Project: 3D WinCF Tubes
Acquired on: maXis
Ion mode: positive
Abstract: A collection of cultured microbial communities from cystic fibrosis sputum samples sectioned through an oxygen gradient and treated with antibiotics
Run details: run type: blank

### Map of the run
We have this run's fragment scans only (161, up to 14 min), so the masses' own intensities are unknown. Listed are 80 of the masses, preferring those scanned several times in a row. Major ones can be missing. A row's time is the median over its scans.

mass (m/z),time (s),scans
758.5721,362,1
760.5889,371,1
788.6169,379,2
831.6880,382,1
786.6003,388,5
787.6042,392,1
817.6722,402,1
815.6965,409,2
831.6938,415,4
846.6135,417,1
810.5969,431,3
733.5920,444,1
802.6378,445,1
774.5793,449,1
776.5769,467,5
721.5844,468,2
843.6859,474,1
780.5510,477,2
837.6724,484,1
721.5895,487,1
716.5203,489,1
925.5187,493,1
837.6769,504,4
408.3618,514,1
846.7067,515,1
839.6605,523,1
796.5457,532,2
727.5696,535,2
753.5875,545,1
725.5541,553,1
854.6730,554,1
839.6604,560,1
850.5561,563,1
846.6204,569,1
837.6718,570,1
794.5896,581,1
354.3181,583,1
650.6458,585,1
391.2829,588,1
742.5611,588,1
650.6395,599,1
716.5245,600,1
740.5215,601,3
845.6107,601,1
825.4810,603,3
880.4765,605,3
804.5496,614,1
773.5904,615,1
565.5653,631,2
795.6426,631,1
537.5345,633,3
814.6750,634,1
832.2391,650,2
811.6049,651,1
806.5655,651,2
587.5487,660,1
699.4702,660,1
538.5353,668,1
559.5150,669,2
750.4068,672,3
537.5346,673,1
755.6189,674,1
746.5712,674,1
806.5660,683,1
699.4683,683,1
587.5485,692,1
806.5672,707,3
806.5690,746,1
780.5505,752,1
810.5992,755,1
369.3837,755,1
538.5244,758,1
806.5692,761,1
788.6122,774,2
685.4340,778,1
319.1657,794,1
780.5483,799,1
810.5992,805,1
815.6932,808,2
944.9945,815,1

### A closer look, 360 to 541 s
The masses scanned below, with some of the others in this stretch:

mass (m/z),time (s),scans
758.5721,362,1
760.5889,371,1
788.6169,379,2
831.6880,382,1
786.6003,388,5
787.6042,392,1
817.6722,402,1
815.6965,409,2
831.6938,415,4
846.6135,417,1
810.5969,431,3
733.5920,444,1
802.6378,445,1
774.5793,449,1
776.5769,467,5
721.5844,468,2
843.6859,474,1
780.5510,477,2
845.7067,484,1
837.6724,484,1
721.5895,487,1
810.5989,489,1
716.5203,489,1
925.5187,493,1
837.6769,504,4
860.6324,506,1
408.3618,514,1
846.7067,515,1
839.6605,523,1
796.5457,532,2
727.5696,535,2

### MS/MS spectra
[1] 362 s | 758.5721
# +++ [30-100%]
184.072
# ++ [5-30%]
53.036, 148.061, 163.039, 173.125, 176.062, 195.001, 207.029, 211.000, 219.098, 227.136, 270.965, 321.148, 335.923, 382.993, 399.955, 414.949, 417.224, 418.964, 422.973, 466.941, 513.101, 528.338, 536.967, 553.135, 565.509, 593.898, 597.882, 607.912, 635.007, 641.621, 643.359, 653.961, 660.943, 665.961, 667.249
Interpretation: PC 34:2, C42H80NO8P, [M+H]+; phosphatidylcholine by its class-specific fragments.
Annotated peaks:
- 148.061 C5H10NO4+
- 163.039 C9H7O3+
- 207.029 C10H7O5+

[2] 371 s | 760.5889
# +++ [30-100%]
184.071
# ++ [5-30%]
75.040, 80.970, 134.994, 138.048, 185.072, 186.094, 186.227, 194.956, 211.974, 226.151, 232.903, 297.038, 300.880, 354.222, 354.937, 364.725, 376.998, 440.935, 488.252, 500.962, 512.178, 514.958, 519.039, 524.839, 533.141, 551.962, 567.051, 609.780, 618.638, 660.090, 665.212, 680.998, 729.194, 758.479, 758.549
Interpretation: [M+H]+ of PC 34:1, C42H82NO8P (rule-based lipid annotation).

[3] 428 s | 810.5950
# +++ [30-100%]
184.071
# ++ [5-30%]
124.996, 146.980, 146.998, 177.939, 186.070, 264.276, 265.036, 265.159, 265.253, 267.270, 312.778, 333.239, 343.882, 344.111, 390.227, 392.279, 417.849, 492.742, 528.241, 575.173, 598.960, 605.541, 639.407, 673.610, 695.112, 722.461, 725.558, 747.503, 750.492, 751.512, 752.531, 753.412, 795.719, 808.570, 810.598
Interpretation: A weak lead: PC 38:4, C46H84NO8P, [M+H]+.

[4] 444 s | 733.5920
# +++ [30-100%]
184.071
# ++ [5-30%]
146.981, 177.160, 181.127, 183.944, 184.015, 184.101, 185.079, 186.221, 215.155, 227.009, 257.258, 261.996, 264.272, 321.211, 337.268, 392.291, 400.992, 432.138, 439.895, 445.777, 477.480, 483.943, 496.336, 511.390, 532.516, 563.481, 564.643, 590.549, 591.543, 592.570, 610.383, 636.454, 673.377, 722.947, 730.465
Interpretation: Ion formula probably C40H82N2O7P+. This scan alone may not settle the call.
Annotated peaks:
- 177.160 C8H21N2O2+
- 184.015 C7H7NO3P+
- 185.079 C9H13O4+
- 186.221 C12H28N+
- 257.258 C15H33N2O+
- 477.480 C31H61N2O+
- 496.336 C24H51NO7P+
- 564.643 C39H82N+ (CNO7P lost)
- 590.549 C38H72NO3+

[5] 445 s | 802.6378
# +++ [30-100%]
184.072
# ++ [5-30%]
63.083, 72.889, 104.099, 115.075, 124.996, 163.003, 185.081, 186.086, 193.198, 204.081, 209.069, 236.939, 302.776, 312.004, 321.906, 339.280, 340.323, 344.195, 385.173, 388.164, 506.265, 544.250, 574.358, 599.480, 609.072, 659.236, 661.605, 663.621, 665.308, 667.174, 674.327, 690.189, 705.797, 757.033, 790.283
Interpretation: Ion formula probably C45H89NO8P+. This scan alone may not settle the call.
Annotated peaks:
- 115.075 C6H11O2+
- 185.081 C9H13O4+
- 204.081 C15H10N+
- 344.195 C17H31NO4P+
- 599.480 C35H68O5P+

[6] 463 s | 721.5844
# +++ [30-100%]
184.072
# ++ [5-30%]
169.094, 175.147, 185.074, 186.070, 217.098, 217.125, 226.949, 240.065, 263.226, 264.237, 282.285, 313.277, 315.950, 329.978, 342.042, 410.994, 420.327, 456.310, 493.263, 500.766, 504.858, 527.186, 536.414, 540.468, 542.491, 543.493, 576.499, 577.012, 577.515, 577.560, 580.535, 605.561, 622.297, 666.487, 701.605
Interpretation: A weak lead: PC O-31:1, C39H78NO7P, [M+NH4]+.
Annotated peaks:
- 175.147 C13H19+
- 217.098 C10H18O3P+
- 456.310 C21H47NO7P+
- 542.491 C36H64NO2+
- 576.499 C36H66NO4+

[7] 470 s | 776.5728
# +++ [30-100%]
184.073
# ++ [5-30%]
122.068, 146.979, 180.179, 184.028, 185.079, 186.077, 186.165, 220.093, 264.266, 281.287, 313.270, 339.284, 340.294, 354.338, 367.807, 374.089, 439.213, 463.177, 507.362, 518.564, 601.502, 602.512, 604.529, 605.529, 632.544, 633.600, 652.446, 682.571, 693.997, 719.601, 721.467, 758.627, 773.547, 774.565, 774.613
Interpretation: Ion formula probably C42H83NO9P+. This scan alone may not settle the call.
Annotated peaks:
- 264.266 C18H34N+
- 313.270 C19H37O3+
- 354.338 C22H44NO2+
- 518.564 C36H72N+
- 604.529 C38H70NO4+

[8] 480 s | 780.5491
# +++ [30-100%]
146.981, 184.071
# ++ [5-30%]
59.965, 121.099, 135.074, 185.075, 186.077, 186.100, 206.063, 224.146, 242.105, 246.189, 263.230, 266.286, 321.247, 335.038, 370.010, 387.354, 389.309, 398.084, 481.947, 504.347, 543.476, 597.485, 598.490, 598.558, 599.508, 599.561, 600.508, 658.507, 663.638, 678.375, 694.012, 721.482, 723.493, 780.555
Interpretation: A weak lead: PC 36:5, C44H78NO8P, [M+H]+.
Annotated peaks:
- 121.099 C9H13+
- 504.347 C26H51NO6P+
- 543.476 C36H63O3+
- 598.490 C35H69NO4P+ (C9H10O4 lost)
- 721.482 C41H70O8P+ (C3H9N lost)
- 723.493 C41H72O8P+ (C3H7N lost)
- 780.555 C44H79NO8P+ precursor

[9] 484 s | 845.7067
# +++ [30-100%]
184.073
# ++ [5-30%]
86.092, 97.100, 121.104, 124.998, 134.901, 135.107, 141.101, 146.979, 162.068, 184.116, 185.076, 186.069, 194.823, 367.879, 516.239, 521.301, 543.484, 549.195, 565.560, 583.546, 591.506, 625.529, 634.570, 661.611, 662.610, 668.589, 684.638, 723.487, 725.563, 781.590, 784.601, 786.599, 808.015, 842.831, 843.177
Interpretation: C48H98N2O7P+; most likely C48H94NO7P as [M+NH4]+. No structure assigned.
Annotated peaks:
- 97.100 C7H13+
- 124.998 C4HN2O3+
- 141.101 C7H13N2O+
- 591.506 C34H72O5P+
- 634.570 C40H76NO4+
- 684.638 C42H87NO3P+ (C6H11NO4 lost)

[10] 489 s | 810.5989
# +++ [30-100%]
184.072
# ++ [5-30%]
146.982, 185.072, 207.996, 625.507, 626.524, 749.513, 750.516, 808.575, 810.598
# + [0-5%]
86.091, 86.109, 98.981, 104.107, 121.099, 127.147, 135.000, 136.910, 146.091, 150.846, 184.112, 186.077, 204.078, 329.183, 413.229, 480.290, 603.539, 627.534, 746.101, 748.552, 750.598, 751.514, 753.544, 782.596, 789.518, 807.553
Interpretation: C46H85NO8P+; most likely C46H84NO8P as [M+H]+. No structure assigned. Likely class: Glycerophospholipids.

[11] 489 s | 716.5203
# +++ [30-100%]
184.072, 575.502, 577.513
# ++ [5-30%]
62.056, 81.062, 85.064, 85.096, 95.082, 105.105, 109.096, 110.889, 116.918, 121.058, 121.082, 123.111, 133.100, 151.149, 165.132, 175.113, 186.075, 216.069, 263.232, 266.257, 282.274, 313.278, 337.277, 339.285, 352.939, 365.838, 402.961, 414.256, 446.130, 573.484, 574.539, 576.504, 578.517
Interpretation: The ion is C39H75NO8P+.
Annotated peaks:
- 85.064 C5H9O+
- 133.100 C10H13+
- 151.149 C11H19+
- 573.484 C37H65O4+
- 574.539 C34H72NO5+ (C5H3O3P lost)
- 575.502 C37H67O4+ (C2H8NO4P lost)

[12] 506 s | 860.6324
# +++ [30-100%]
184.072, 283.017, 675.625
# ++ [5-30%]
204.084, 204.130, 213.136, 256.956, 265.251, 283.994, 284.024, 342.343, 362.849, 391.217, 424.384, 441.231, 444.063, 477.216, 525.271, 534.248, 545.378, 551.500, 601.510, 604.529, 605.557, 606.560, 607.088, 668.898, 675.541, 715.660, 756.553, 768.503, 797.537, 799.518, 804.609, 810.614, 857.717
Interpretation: [M+H]+ of PS 41:1, C47H90NO10P (rule-based lipid annotation).
Annotated peaks:
- 265.251 C18H33O+
- 545.378 C26H58O9P+
- 551.500 C35H67O4+
- 604.529 C38H70NO4+
- 605.557 C36H78O4P+
- 606.560 C35H77NO4P+
- 675.625 C44H83O4+ (C3H8NO6P lost)
- 804.609 C44H87NO9P+ (C3H4O lost)
- 810.614 C43H89NO10P+ (C4H2 lost)

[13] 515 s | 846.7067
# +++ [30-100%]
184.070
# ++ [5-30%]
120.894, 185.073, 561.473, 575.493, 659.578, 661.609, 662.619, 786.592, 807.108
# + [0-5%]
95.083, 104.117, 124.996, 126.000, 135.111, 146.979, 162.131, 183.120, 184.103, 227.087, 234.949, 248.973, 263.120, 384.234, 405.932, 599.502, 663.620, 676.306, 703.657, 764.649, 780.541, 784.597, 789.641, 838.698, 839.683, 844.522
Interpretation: Ion formula probably C48H98N2O7P+. What was isolated is the M+1 isotope of that ion.

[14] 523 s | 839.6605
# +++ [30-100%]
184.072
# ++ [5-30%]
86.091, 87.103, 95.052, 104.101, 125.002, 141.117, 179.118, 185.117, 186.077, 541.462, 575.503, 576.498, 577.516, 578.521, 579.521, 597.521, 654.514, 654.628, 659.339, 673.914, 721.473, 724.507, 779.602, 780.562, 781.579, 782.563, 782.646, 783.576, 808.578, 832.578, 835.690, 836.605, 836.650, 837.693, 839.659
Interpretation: Ion formula probably C48H92N2O7P+. This scan alone may not settle the call.
Annotated peaks:
- 185.117 C10H17O3+
- 541.462 C36H61O3+
- 576.498 C36H66NO4+
- 578.521 C33H73NO4P+
- 779.602 C45H84N2O6P+ (C3H8O lost)
- 781.579 C44H82N2O7P+ (C4H10 lost)
- 782.646 C46H89NO6P+ (C2H3NO lost)
- 839.659 C48H92N2O7P+ precursor

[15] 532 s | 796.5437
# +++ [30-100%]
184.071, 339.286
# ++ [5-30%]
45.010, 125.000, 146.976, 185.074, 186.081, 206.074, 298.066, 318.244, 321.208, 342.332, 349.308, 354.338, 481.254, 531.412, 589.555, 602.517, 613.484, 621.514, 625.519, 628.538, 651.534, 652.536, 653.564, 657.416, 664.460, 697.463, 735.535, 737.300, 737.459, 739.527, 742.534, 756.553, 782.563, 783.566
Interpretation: A weak lead: PC 36:5;O, C44H78NO9P, [M+H]+. This scan alone may not settle the call.
Annotated peaks:
- 125.000 C2H6O4P+
- 318.244 C20H32NO2+
- 339.286 C21H39O3+
- 349.308 C23H41O2+
- 354.338 C22H44NO2+
- 481.254 C22H42O9P+
- 589.555 C39H73O3+
- 628.538 C37H75NO4P+ (C7H4O5 lost)
- 657.416 C35H62O9P+ (C9H17N lost)
- 697.463 C42H66O6P+
- 739.527 C42H76O8P+ (C2H3NO lost)
- 742.534 C41H77NO8P+ (C3H2O lost)

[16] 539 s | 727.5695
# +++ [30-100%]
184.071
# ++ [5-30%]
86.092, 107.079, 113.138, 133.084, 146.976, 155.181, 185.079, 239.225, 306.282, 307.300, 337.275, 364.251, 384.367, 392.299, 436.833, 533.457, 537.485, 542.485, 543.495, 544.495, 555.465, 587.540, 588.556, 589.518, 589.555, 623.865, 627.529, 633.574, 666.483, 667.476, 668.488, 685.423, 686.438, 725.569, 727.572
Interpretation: Ion formula probably C41H80N2O6P+. This scan alone may not settle the call.
Annotated peaks:
- 307.300 C21H39O+
- 555.465 C32H64N2O3P+ (C9H16O3 lost)

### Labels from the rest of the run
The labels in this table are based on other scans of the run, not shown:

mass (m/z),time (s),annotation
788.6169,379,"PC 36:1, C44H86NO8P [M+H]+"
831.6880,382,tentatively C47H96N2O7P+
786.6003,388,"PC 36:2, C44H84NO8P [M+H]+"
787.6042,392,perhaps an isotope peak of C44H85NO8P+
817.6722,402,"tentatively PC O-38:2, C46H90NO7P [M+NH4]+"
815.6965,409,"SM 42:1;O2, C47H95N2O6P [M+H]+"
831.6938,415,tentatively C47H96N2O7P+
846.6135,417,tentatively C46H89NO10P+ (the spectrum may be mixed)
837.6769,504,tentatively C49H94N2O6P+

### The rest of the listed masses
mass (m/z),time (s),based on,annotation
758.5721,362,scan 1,"PC 34:2, C42H80NO8P [M+H]+"
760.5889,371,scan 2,"PC 34:1, C42H82NO8P [M+H]+"
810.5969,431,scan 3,"tentatively PC 38:4, C46H84NO8P [M+H]+"
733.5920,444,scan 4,tentatively C40H82N2O7P+
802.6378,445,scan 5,tentatively C45H89NO8P+
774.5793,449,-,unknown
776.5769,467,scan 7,tentatively C42H83NO9P+
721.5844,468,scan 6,"tentatively PC O-31:1, C39H78NO7P [M+NH4]+"
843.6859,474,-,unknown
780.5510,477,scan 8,"tentatively PC 36:5, C44H78NO8P [M+H]+"
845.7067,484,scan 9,probably C48H94NO7P [M+NH4]+
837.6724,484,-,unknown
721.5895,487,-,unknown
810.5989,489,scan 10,probably C46H84NO8P [M+H]+
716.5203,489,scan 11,C39H75NO8P+
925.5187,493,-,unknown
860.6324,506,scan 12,"PS 41:1, C47H90NO10P [M+H]+"
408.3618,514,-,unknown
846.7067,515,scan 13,perhaps an isotope peak of C48H98N2O7P+
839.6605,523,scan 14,tentatively C48H92N2O7P+
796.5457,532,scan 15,"tentatively PC 36:5;O, C44H78NO9P [M+H]+"
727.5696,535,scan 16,tentatively C41H80N2O6P+